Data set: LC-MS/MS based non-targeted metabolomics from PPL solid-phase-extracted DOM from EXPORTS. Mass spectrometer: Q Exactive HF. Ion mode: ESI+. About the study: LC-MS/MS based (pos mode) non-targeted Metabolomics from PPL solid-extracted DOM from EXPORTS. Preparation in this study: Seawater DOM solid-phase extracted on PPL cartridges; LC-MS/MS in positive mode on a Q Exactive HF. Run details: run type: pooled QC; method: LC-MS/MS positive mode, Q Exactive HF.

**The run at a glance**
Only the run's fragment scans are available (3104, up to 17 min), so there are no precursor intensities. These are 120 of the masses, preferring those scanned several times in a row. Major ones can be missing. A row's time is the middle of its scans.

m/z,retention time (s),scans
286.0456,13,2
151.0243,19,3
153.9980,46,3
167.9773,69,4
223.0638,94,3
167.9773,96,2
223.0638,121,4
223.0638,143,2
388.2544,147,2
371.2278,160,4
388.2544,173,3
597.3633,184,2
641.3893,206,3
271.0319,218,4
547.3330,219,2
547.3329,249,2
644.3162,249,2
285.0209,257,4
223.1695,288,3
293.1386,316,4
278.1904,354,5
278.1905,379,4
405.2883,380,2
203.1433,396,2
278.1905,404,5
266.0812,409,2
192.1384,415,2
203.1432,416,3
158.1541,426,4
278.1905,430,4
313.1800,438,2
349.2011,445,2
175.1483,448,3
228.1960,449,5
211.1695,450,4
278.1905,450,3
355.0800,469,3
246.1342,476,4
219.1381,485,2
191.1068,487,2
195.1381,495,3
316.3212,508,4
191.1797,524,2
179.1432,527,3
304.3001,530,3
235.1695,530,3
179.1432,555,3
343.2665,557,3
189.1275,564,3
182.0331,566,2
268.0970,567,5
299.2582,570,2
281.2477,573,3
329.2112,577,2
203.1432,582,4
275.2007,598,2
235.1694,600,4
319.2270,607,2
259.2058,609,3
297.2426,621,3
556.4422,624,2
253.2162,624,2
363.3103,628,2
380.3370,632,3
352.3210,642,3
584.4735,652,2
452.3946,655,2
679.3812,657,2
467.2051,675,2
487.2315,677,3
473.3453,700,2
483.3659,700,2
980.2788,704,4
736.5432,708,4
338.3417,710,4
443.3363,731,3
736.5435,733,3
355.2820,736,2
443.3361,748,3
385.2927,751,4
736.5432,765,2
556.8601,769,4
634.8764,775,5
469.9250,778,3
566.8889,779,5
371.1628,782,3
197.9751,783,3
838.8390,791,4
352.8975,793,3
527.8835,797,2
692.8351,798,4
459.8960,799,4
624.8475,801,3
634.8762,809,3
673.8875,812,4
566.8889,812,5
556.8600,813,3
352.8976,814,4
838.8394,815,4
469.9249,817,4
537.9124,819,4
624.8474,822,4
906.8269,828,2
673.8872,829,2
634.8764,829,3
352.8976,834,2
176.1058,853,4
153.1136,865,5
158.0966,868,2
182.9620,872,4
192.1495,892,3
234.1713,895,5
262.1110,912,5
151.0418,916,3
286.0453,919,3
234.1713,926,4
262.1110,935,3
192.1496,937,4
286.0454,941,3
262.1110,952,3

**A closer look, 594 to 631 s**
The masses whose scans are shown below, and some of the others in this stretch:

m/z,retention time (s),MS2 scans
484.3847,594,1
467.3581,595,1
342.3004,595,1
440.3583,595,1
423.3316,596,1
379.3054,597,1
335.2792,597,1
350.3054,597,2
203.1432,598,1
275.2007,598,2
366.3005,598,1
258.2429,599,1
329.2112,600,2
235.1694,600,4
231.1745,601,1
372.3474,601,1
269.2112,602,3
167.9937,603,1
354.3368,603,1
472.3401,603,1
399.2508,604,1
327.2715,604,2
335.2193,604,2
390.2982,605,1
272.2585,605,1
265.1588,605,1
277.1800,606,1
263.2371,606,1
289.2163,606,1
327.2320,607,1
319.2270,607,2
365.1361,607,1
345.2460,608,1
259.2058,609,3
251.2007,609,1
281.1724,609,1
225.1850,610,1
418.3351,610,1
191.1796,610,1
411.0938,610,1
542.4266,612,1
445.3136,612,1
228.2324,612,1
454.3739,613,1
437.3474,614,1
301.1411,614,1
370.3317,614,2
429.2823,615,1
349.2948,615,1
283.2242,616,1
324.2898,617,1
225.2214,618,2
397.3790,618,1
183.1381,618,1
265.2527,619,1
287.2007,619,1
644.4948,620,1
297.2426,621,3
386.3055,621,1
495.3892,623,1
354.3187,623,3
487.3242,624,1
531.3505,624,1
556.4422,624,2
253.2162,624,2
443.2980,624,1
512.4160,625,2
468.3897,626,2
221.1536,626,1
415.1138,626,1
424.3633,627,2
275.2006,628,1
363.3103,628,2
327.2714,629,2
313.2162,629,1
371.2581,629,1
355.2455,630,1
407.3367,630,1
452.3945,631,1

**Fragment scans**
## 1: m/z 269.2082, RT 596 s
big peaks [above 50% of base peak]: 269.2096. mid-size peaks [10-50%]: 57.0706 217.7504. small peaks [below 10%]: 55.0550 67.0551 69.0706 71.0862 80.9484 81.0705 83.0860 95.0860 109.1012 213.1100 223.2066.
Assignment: Tentatively 2-(2-decoxyethoxy)ethanol, CCCCCCCCCCOCCOCCO or a related isomer (C14H30O3, [M+Na]+). This ion alone may not settle the call.
Fragment ions: 269.2096: precursor | 109.1012: C8H13+ | 95.0860: C7H11+ | 83.0860: C6H11+ | 81.0705: C6H9+ | 71.0862: C5H11+ | 69.0706: C5H9+ | 67.0551: C5H7+ | 57.0706: C4H9+ | 55.0550: C4H7+

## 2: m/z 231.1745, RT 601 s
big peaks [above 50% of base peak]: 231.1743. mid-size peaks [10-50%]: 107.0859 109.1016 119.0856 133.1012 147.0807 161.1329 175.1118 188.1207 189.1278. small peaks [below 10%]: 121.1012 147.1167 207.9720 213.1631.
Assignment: Composition C16H23O+; not identified further.
Fragment ions: 231.1743: precursor | 189.1278: C13H17O+ | 188.1207: C13H16O+• | 175.1118: C12H15O+ | 161.1329: C12H17+ | 147.1167: C11H15+ | 147.0807: C10H11O+ | 133.1012: C10H13+ | 121.1012: C9H13+ | 119.0856: C9H11+ | 109.1016: C8H13+ | 107.0859: C8H11+

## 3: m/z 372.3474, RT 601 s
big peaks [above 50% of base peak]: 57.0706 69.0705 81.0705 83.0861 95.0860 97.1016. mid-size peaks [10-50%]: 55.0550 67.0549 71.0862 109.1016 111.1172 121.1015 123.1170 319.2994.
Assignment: Composition C22H46NO3+; not identified further.
Fragment ions: 123.1170: C9H15+ | 121.1015: C9H13+ | 111.1172: C8H15+ | 109.1016: C8H13+ | 97.1016: C7H13+ | 95.0860: C7H11+ | 83.0861: C6H11+ | 81.0705: C6H9+ | 71.0862: C5H11+ | 69.0705: C5H9+ | 67.0549: C5H7+ | 57.0706: C4H9+ | 55.0550: C4H7+

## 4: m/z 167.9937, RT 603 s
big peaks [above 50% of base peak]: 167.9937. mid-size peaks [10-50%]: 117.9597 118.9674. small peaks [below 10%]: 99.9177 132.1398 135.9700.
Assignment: Likely inorganic or metal-containing ion.

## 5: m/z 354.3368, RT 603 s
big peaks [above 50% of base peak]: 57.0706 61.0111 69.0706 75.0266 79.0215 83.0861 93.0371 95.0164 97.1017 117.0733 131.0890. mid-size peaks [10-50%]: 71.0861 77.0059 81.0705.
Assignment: Ion formula probably C22H44NO2+. Some main peaks are unassigned, so the spectrum may be mixed.

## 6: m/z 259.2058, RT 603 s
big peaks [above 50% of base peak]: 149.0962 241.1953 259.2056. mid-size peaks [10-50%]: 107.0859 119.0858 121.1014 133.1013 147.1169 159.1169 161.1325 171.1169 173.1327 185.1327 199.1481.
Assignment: Composition C18H27O+; not identified further.
Fragment ions: 259.2056: precursor | 241.1953: C18H25+ | 199.1481: C15H19+ | 185.1327: C14H17+ | 173.1327: C13H17+ | 171.1169: C13H15+ | 161.1325: C12H17+ | 159.1169: C12H15+ | 149.0962: C10H13O+ | 147.1169: C11H15+ | 133.1013: C10H13+ | 121.1014: C9H13+ | 119.0858: C9H11+ | 107.0859: C8H11+

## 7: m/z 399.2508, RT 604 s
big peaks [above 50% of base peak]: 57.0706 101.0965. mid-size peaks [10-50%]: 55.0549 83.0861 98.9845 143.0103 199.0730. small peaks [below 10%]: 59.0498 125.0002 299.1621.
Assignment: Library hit: Tri(butoxyethyl)phosphate; C18H39O7P; [M+H]+; CCCCOCCOP(=O)(OCCOCCCC)OCCOCCCC. Compound class: Organic acids and derivatives / Organic phosphoric acids and derivatives.
Fragment ions: 299.1621: C12H28O6P+ | 199.0730: C6H16O5P+ | 143.0103: C2H8O5P+ | 125.0002: C2H6O4P+ | 101.0965: C6H13O+ | 98.9845: H4O4P+ | 83.0861: C6H11+ | 59.0498: C3H7O+ | 57.0706: C4H9+ | 55.0549: C4H7+

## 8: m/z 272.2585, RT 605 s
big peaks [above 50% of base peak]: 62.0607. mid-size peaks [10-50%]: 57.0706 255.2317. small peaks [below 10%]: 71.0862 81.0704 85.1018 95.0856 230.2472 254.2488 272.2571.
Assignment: C16H33NO2, seen as [M+H]+. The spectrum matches Myristoyl Ethanolamide, CCCCCCCCCCCCCC(=O)NCCO (MSI level 2). Lipid shorthand: NAE 14:0. Branching and double-bond position are not determined by this spectrum. Compound class: Organic nitrogen compounds > Organonitrogen compounds.
Fragment ions: 272.2571: precursor | 254.2488: C16H32NO+ | 95.0856: C7H11+ | 85.1018: C6H13+ | 81.0704: C6H9+ | 71.0862: C5H11+ | 62.0607: C2H8NO+ | 57.0706: C4H9+

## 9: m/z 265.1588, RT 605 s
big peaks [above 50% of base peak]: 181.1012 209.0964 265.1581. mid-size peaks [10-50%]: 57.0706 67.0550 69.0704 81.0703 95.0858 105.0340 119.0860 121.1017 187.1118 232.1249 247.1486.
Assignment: Composition C19H21O+; not identified further.
Fragment ions: 265.1581: precursor | 247.1486: C19H19+ | 232.1249: C18H16+• | 209.0964: C15H13O+ | 187.1118: C13H15O+ | 181.1012: C14H13+ | 121.1017: C9H13+ | 119.0860: C9H11+ | 105.0340: C7H5O+ | 95.0858: C7H11+ | 81.0703: C6H9+ | 69.0704: C5H9+ | 67.0550: C5H7+ | 57.0706: C4H9+

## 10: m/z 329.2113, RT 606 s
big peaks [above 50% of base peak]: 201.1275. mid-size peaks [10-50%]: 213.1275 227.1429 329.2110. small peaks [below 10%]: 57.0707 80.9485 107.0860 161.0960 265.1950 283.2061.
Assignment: Composition C21H29O3+; not identified further. Likely class: Prenol lipids.
Possible structures for C21H28O3 [M+H]+ (probability): Cc1c(C(C)C)ccc2c1C(=O)CC1C(C)(C(=O)O)CCCC21C (9%) | methyl 7-oxodehydroabietate, COC(=O)C1(C)CCCC2(C)c3ccc(C(C)C)cc3C(=O)CC12 (7%) | Cc1cc2c(cc1C(C)C)C(=O)CC1C(C)(C(=O)O)CCCC21C (in silico) (6%) | something else (78%)
Fragment ions: 329.2110: precursor | 283.2061: C20H27O+ | 227.1429: C16H19O+ | 213.1275: C15H17O+ | 201.1275: C14H17O+ | 161.0960: C11H13O+

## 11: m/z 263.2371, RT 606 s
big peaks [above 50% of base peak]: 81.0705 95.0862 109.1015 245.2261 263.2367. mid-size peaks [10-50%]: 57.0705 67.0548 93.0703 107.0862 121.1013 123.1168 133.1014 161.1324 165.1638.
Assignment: Composition C18H31O+; not identified further.
Fragment ions: 263.2367: precursor | 165.1638: C12H21+ | 161.1324: C12H17+ | 133.1014: C10H13+ | 123.1168: C9H15+ | 121.1013: C9H13+ | 109.1015: C8H13+ | 107.0862: C8H11+ | 95.0862: C7H11+ | 93.0703: C7H9+ | 81.0705: C6H9+ | 67.0548: C5H7+ | 57.0705: C4H9+

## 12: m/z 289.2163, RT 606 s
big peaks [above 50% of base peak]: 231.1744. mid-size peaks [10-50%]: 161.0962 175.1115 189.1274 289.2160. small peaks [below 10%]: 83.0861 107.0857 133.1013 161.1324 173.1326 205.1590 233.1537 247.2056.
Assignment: Composition C19H29O2+; not identified further.
Fragment ions: 289.2160: precursor | 247.2056: C17H27O+ | 231.1744: C16H23O+ | 205.1590: C14H21O+ | 189.1274: C13H17O+ | 175.1115: C12H15O+ | 161.0962: C11H13O+

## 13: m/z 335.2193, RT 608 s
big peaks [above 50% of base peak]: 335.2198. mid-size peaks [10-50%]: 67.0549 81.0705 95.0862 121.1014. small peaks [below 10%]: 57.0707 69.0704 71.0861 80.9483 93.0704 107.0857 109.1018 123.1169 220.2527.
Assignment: Ion C18H32NaO4+, likely [M+Na]+ of C18H32O4; structure open.
Fragment ions: 335.2198: precursor | 123.1169: C9H15+ | 121.1014: C9H13+ | 109.1018: C8H13+ | 107.0857: C8H11+ | 95.0862: C7H11+ | 93.0704: C7H9+ | 81.0705: C6H9+ | 71.0861: C5H11+ | 69.0704: C5H9+ | 67.0549: C5H7+ | 57.0707: C4H9+

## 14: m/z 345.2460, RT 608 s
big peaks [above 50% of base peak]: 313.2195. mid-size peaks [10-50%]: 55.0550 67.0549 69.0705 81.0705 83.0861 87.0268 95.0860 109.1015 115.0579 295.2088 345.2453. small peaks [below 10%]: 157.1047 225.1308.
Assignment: Mass differences fit CH4O to 313.2195. Small ions: 109.1015 C8H13+, 95.0860 C7H11+, 83.0861 C6H11+, 81.0705 C6H9+, 69.0705 C5H9+, 67.0549 C5H7+. Formula: undetermined. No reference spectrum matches.

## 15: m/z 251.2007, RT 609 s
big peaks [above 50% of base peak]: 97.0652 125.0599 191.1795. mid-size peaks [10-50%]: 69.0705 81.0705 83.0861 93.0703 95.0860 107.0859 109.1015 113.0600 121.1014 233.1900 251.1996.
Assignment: Composition C16H27O2+; not identified further.
Fragment ions: 251.1996: precursor | 233.1900: C16H25O+ | 191.1795: C14H23+ | 125.0599: C7H9O2+ | 121.1014: C9H13+ | 113.0600: C6H9O2+ | 109.1015: C8H13+ | 107.0859: C8H11+ | 97.0652: C6H9O+ | 95.0860: C7H11+ | 93.0703: C7H9+ | 83.0861: C6H11+ | 81.0705: C6H9+ | 69.0705: C5H9+

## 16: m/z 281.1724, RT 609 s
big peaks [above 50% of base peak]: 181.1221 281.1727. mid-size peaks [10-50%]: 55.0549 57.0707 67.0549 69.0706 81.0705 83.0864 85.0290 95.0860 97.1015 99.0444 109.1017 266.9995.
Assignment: Ion formula probably C14H26NaO4+. The call may need more than this one scan.
Fragment ions: 281.1727: precursor | 181.1221: C11H17O2+ | 109.1017: C8H13+ | 99.0444: C5H7O2+ | 97.1015: C7H13+ | 95.0860: C7H11+ | 85.0290: C4H5O2+ | 83.0864: C6H11+ | 81.0705: C6H9+ | 69.0706: C5H9+ | 67.0549: C5H7+ | 57.0707: C4H9+ | 55.0549: C4H7+

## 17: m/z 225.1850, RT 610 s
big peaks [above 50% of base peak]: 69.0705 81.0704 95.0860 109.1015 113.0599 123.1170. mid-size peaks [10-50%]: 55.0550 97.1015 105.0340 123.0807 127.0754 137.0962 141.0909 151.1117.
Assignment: Composition C14H25O2+; not identified further.
Fragment ions: 151.1117: C10H15O+ | 141.0909: C8H13O2+ | 137.0962: C9H13O+ | 127.0754: C7H11O2+ | 123.1170: C9H15+ | 123.0807: C8H11O+ | 113.0599: C6H9O2+ | 109.1015: C8H13+ | 97.1015: C7H13+ | 95.0860: C7H11+ | 81.0704: C6H9+ | 69.0705: C5H9+ | 55.0550: C4H7+

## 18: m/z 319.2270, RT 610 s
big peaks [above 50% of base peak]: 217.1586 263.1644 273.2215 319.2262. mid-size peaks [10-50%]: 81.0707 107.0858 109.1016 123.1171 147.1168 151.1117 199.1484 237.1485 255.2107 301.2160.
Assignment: Ion C20H31O3+, likely [M+H]+ of C20H30O3; structure open. Likely class: Prenol lipids.
Fragment ions: 319.2262: precursor | 273.2215: C19H29O+ | 263.1644: C16H23O3+ | 255.2107: C19H27+ | 237.1485: C14H21O3+ | 217.1586: C15H21O+ | 199.1484: C15H19+ | 151.1117: C10H15O+ | 147.1168: C11H15+ | 123.1171: C9H15+ | 109.1016: C8H13+ | 107.0858: C8H11+ | 81.0707: C6H9+

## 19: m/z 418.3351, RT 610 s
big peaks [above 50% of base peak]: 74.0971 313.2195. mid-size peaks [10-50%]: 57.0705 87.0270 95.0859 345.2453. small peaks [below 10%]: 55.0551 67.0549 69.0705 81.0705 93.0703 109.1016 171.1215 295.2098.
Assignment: Small ions: 95.0859 C7H11+, 93.0703 C7H9+, 81.0705 C6H9+, 74.0971 C4H12N+, 69.0705 C5H9+, 67.0549 C5H7+, 57.0705 C4H9+. Formula: undetermined. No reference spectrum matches.

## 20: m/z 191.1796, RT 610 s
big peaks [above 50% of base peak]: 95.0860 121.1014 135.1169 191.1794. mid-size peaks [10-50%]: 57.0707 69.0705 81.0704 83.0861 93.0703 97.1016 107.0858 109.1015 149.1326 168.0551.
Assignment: Composition C14H23+; not identified further.
Fragment ions: 191.1794: precursor | 149.1326: C11H17+ | 135.1169: C10H15+ | 121.1014: C9H13+ | 109.1015: C8H13+ | 107.0858: C8H11+ | 97.1016: C7H13+ | 95.0860: C7H11+ | 93.0703: C7H9+ | 83.0861: C6H11+ | 81.0704: C6H9+ | 69.0705: C5H9+ | 57.0707: C4H9+

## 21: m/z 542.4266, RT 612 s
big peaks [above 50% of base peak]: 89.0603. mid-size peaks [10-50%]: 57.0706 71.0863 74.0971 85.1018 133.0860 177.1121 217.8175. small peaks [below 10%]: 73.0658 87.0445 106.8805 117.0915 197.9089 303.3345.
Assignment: Composition C27H60NO9+; not identified further. Likely class: Organooxygen compounds.
Fragment ions: 177.1121: C8H17O4+ | 133.0860: C6H13O3+ | 117.0915: C6H13O2+ | 89.0603: C4H9O2+ | 87.0445: C4H7O2+ | 85.1018: C6H13+ | 73.0658: C4H9O+ | 71.0863: C5H11+ | 57.0706: C4H9+

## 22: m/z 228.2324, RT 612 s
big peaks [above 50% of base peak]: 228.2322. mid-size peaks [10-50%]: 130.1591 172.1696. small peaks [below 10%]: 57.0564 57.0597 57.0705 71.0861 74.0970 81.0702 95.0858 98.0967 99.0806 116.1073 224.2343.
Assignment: Ion C14H30NO+, likely [M+H]+ of C14H29NO; structure open. Likely class: Fatty Acyls.
Fragment ions: 228.2322: precursor | 172.1696: C10H22NO+ | 130.1591: C8H20N+ | 116.1073: C6H14NO+ | 99.0806: C6H11O+ | 98.0967: C6H12N+ | 95.0858: C7H11+ | 74.0970: C4H12N+ | 71.0861: C5H11+ | 57.0705: C4H9+

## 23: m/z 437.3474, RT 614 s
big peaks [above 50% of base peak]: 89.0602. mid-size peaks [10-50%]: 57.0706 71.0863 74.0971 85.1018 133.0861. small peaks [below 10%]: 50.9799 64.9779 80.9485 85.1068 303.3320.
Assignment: Tentatively CCCCCCCCCCCOCCOCCOCCOCCOCCOCCO or a related isomer (C23H48O7, [M+H]+). Likely class: Organooxygen compounds.
Fragment ions: 133.0861: C6H13O3+ | 89.0602: C4H9O2+ | 85.1018: C6H13+ | 71.0863: C5H11+ | 57.0706: C4H9+

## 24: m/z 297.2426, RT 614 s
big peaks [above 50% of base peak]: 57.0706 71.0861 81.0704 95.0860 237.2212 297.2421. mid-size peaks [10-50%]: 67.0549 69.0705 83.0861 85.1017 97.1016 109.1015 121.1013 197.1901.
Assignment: Composition C18H33O3+; not identified further.
Fragment ions: 297.2421: precursor | 237.2212: C16H29O+ | 197.1901: C13H25O+ | 121.1013: C9H13+ | 109.1015: C8H13+ | 97.1016: C7H13+ | 95.0860: C7H11+ | 85.1017: C6H13+ | 83.0861: C6H11+ | 81.0704: C6H9+ | 71.0861: C5H11+ | 69.0705: C5H9+ | 67.0549: C5H7+ | 57.0706: C4H9+

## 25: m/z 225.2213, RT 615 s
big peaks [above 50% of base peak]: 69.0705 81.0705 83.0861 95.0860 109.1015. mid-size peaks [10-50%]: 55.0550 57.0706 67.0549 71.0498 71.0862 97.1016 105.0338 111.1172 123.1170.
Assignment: Composition C15H29O+; not identified further.
Fragment ions: 123.1170: C9H15+ | 111.1172: C8H15+ | 109.1015: C8H13+ | 97.1016: C7H13+ | 95.0860: C7H11+ | 83.0861: C6H11+ | 81.0705: C6H9+ | 71.0862: C5H11+ | 71.0498: C4H7O+ | 69.0705: C5H9+ | 67.0549: C5H7+ | 57.0706: C4H9+ | 55.0550: C4H7+

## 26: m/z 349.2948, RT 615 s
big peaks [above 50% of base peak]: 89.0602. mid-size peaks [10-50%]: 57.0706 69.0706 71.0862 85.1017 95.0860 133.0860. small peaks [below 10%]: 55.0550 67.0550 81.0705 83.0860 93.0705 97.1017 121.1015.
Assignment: Ion C19H41O5+, likely [M+H]+ of C19H40O5; structure open. Likely class: Organooxygen compounds.
Possible structures for C19H40O5 [M+H]+ (probability): 2-[2-[2-(2-undecoxyethoxy)ethoxy]ethoxy]ethanol, CCCCCCCCCCCOCCOCCOCCOCCO (43%) | something else (57%)
Fragment ions: 121.1015: C9H13+ | 97.1017: C7H13+ | 95.0860: C7H11+ | 93.0705: C7H9+ | 85.1017: C6H13+ | 83.0860: C6H11+ | 81.0705: C6H9+ | 71.0862: C5H11+ | 69.0706: C5H9+ | 67.0550: C5H7+ | 57.0706: C4H9+ | 55.0550: C4H7+

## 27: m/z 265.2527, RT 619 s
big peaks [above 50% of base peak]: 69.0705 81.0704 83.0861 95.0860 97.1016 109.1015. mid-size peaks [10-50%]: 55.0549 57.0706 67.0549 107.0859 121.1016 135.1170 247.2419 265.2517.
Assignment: Lipid FA 18:1 (C18H34O2, [M+H-H2O]+), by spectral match. Compound class: fatty acid.
Fragment ions: 265.2517: precursor | 247.2419: C18H31+ | 135.1170: C10H15+ | 121.1016: C9H13+ | 109.1015: C8H13+ | 107.0859: C8H11+ | 97.1016: C7H13+ | 95.0860: C7H11+ | 83.0861: C6H11+ | 81.0704: C6H9+ | 69.0705: C5H9+ | 67.0549: C5H7+ | 57.0706: C4H9+ | 55.0549: C4H7+

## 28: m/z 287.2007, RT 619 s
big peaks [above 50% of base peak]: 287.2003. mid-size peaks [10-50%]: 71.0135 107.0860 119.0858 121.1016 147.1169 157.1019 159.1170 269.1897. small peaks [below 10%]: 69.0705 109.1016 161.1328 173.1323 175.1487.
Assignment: Composition C19H27O2+; not identified further.
Fragment ions: 287.2003: precursor | 175.1487: C13H19+ | 173.1323: C13H17+ | 161.1328: C12H17+ | 159.1170: C12H15+ | 157.1019: C12H13+ | 147.1169: C11H15+ | 121.1016: C9H13+ | 119.0858: C9H11+ | 109.1016: C8H13+ | 107.0860: C8H11+ | 71.0135: C3H3O2+ | 69.0705: C5H9+

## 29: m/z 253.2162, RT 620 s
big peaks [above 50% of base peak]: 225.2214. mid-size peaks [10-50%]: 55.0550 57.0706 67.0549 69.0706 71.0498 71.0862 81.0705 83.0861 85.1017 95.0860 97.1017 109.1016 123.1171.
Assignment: Composition C16H29O2+; not identified further. Likely class: Fatty Acyls.
Fragment ions: 225.2214: C15H29O+ | 123.1171: C9H15+ | 109.1016: C8H13+ | 97.1017: C7H13+ | 95.0860: C7H11+ | 85.1017: C6H13+ | 83.0861: C6H11+ | 81.0705: C6H9+ | 71.0862: C5H11+ | 71.0498: C4H7O+ | 69.0706: C5H9+ | 67.0549: C5H7+ | 57.0706: C4H9+ | 55.0550: C4H7+

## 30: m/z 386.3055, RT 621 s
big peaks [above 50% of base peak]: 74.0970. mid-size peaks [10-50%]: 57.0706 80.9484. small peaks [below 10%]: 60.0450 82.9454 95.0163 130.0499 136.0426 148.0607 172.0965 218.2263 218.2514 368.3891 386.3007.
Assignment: Small ions: 148.0607 C5H10NO4+, 130.0499 C5H8NO3+, 74.0970 C4H12N+, 60.0450 C2H6NO+. Formula candidates: C25H40NO2+, score 0.21. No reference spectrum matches.

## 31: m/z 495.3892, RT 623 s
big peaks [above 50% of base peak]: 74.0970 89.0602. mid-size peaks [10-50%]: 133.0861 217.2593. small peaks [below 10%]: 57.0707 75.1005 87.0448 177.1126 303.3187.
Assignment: Ion C26H55O8+, likely [M+H]+ of C26H54O8; structure open. Likely class: Organooxygen compounds.
Possible structures for C26H54O8 [M+H]+ (probability): Dodecylheptaglycol, CCCCCCCCCCCCOCCOCCOCCOCCOCCOCCOCCO (48%) | something else (52%)
Fragment ions: 177.1126: C8H17O4+ | 133.0861: C6H13O3+ | 89.0602: C4H9O2+ | 57.0707: C4H9+

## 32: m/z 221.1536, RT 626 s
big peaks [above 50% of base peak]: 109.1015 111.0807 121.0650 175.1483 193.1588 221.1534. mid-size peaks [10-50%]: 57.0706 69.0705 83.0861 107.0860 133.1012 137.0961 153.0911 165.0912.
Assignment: Composition C14H21O2+; not identified further.
Fragment ions: 221.1534: precursor | 193.1588: C13H21O+ | 175.1483: C13H19+ | 165.0912: C10H13O2+ | 153.0911: C9H13O2+ | 137.0961: C9H13O+ | 133.1012: C10H13+ | 121.0650: C8H9O+ | 111.0807: C7H11O+ | 109.1015: C8H13+ | 107.0860: C8H11+ | 83.0861: C6H11+ | 69.0705: C5H9+ | 57.0706: C4H9+

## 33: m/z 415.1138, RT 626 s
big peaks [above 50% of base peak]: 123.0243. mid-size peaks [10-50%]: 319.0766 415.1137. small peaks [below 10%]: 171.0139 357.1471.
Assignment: Ion C26H17F2O3+, likely [M+H]+ of C26H16F2O3; structure open. Likely class: Benzene and substituted derivatives.
Possible structures for C26H16F2O3 [M+H]+ (probability): O=C(c1ccc(F)cc1)c1ccc(Oc2ccc(C(=O)c3ccc(F)cc3)cc2)cc1 (46%) | O=C(c1ccc(Oc2ccc(C(=O)c3ccccc3F)cc2)cc1)c1ccccc1F (7%) | O=C(c1ccc(Oc2ccc(C(=O)c3cccc(F)c3)cc2)cc1)c1cccc(F)c1 (6%) | something else (41%)

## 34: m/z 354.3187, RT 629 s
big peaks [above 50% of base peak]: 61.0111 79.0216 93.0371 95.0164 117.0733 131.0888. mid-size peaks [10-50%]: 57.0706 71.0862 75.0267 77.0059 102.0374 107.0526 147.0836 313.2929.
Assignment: Small ions: 71.0862 C5H11+. Formula: undetermined. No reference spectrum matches.

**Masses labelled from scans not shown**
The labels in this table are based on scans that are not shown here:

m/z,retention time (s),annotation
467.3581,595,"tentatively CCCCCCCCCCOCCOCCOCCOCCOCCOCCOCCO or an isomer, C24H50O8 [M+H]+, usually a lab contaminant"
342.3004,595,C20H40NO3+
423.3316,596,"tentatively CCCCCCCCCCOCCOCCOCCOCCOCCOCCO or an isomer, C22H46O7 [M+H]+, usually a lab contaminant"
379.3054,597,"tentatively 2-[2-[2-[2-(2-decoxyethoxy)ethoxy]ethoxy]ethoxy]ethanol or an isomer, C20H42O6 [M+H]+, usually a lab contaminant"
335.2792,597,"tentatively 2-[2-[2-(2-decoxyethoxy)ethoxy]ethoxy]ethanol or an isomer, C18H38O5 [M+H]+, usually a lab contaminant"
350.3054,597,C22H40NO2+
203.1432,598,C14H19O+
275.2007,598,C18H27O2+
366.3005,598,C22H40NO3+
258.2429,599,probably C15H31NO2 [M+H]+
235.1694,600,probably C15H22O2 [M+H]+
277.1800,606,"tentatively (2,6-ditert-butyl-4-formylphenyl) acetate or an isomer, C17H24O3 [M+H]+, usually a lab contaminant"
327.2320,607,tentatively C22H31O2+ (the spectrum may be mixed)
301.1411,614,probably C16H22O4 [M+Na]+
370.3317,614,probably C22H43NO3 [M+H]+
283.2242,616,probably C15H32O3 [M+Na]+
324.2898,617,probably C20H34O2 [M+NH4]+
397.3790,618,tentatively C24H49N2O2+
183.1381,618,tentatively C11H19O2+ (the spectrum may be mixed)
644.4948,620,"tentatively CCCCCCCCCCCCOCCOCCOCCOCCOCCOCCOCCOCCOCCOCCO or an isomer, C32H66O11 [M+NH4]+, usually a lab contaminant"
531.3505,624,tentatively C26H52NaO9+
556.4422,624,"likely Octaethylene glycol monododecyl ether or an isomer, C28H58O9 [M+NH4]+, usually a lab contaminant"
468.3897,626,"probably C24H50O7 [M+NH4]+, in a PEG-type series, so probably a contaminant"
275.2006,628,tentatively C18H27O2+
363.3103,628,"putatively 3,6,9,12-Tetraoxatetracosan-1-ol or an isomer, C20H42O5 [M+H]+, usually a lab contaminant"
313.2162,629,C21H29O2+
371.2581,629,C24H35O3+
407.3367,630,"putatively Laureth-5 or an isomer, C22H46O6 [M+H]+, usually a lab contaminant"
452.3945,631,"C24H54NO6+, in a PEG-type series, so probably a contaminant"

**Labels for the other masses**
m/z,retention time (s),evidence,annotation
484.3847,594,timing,"probably [M+NH4]+ of the molecule that gives 467.3581 (tentatively CCCCCCCCCCOCCOCCOCCOCCOCCOCCOCCO or an isomer), usually a lab contaminant"
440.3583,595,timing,"probably [M+NH4]+ of the molecule that gives 423.3316 (tentatively CCCCCCCCCCOCCOCCOCCOCCOCCOCCO or an isomer), usually a lab contaminant"
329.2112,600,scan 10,C21H29O3+
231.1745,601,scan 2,C16H23O+
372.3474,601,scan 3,C22H46NO3+
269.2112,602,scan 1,"tentatively 2-(2-decoxyethoxy)ethanol or an isomer, C14H30O3 [M+Na]+, usually a lab contaminant"
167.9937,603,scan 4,probably an inorganic or metal-containing ion
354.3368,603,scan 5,tentatively C22H44NO2+ (the spectrum may be mixed)
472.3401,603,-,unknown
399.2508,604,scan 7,"putatively Tri(butoxyethyl)phosphate, C18H39O7P [M+H]+, usually a lab contaminant"
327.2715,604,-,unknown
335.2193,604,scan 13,probably C18H32O4 [M+Na]+
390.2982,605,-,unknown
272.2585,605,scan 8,"putatively Myristoyl Ethanolamide or an isomer, C16H33NO2 [M+H]+"
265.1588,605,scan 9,C19H21O+
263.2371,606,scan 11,C18H31O+
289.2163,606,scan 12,C19H29O2+
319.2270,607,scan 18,probably C20H30O3 [M+H]+
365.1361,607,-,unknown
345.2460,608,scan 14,unknown
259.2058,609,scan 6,C18H27O+
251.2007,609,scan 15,C16H27O2+
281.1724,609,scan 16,tentatively C14H26NaO4+
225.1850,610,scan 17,C14H25O2+
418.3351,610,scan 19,unknown
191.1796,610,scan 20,C14H23+
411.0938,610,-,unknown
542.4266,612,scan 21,C27H60NO9+
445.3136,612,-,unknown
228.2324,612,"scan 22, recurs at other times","probably C14H29NO [M+H]+ (perhaps background, or a peak's tail)"
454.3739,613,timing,"probably [M+NH4]+ of the molecule that gives 437.3474 (tentatively CCCCCCCCCCCOCCOCCOCCOCCOCCOCCO or an isomer), usually a lab contaminant"
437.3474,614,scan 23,"tentatively CCCCCCCCCCCOCCOCCOCCOCCOCCOCCO or an isomer, C23H48O7 [M+H]+, usually a lab contaminant"
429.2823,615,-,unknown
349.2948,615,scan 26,probably C19H40O5 [M+H]+
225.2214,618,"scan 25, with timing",probably [M+H-2H2O]+ of the molecule that gives 283.2242 (C15H32O3)
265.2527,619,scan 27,"putatively FA 18:1, C18H34O2 [M+H-H2O]+"
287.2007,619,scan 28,C19H27O2+
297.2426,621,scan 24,C18H33O3+
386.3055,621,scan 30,unknown
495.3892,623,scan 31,"probably C26H54O8 [M+H]+, in a PEG-type series, so probably a contaminant"
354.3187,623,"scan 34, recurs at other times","unknown (perhaps background, or a peak's tail)"
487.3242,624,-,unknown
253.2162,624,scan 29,C16H29O2+
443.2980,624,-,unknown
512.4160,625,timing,"probably [M+NH4]+ of the molecule that gives 495.3892 (C26H54O8), in a PEG-type series, so probably a contaminant"
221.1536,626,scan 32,C14H21O2+
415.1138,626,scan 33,probably C26H16F2O3 [M+H]+
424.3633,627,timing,"probably [M+NH4]+ of the molecule that gives 407.3367 (putatively Laureth-5 or an isomer), usually a lab contaminant"
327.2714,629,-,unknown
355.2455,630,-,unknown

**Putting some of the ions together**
- At 595 s, 2 masses probably come from one molecule, tentatively CCCCCCCCCCOCCOCCOCCOCCOCCOCCOCCO or an isomer (C24H50O8), usually a lab contaminant: 467.3581 [M+H]+ and 484.3847 [M+NH4]+.
- At 596 s, 2 masses probably come from one molecule, tentatively CCCCCCCCCCOCCOCCOCCOCCOCCOCCO or an isomer (C22H46O7), usually a lab contaminant: 423.3316 [M+H]+ and 440.3583 [M+NH4]+.
- At 614 s, 2 masses probably come from one molecule, tentatively CCCCCCCCCCCOCCOCCOCCOCCOCCOCCO or an isomer (C23H48O7), usually a lab contaminant: 437.3474 [M+H]+ and 454.3739 [M+NH4]+.
- At 616 s, 2 masses probably come from one molecule, C15H32O3: 283.2242 [M+Na]+ and 225.2214 [M+H-2H2O]+.
- At 623 s, 2 masses probably come from one molecule, C26H54O8, in a PEG-type series, so probably a contaminant: 495.3892 [M+H]+ and 512.4160 [M+NH4]+.
- At 630 s, 2 masses probably come from one molecule, putatively Laureth-5 or an isomer (C22H46O6), usually a lab contaminant: 407.3367 [M+H]+ and 424.3633 [M+NH4]+.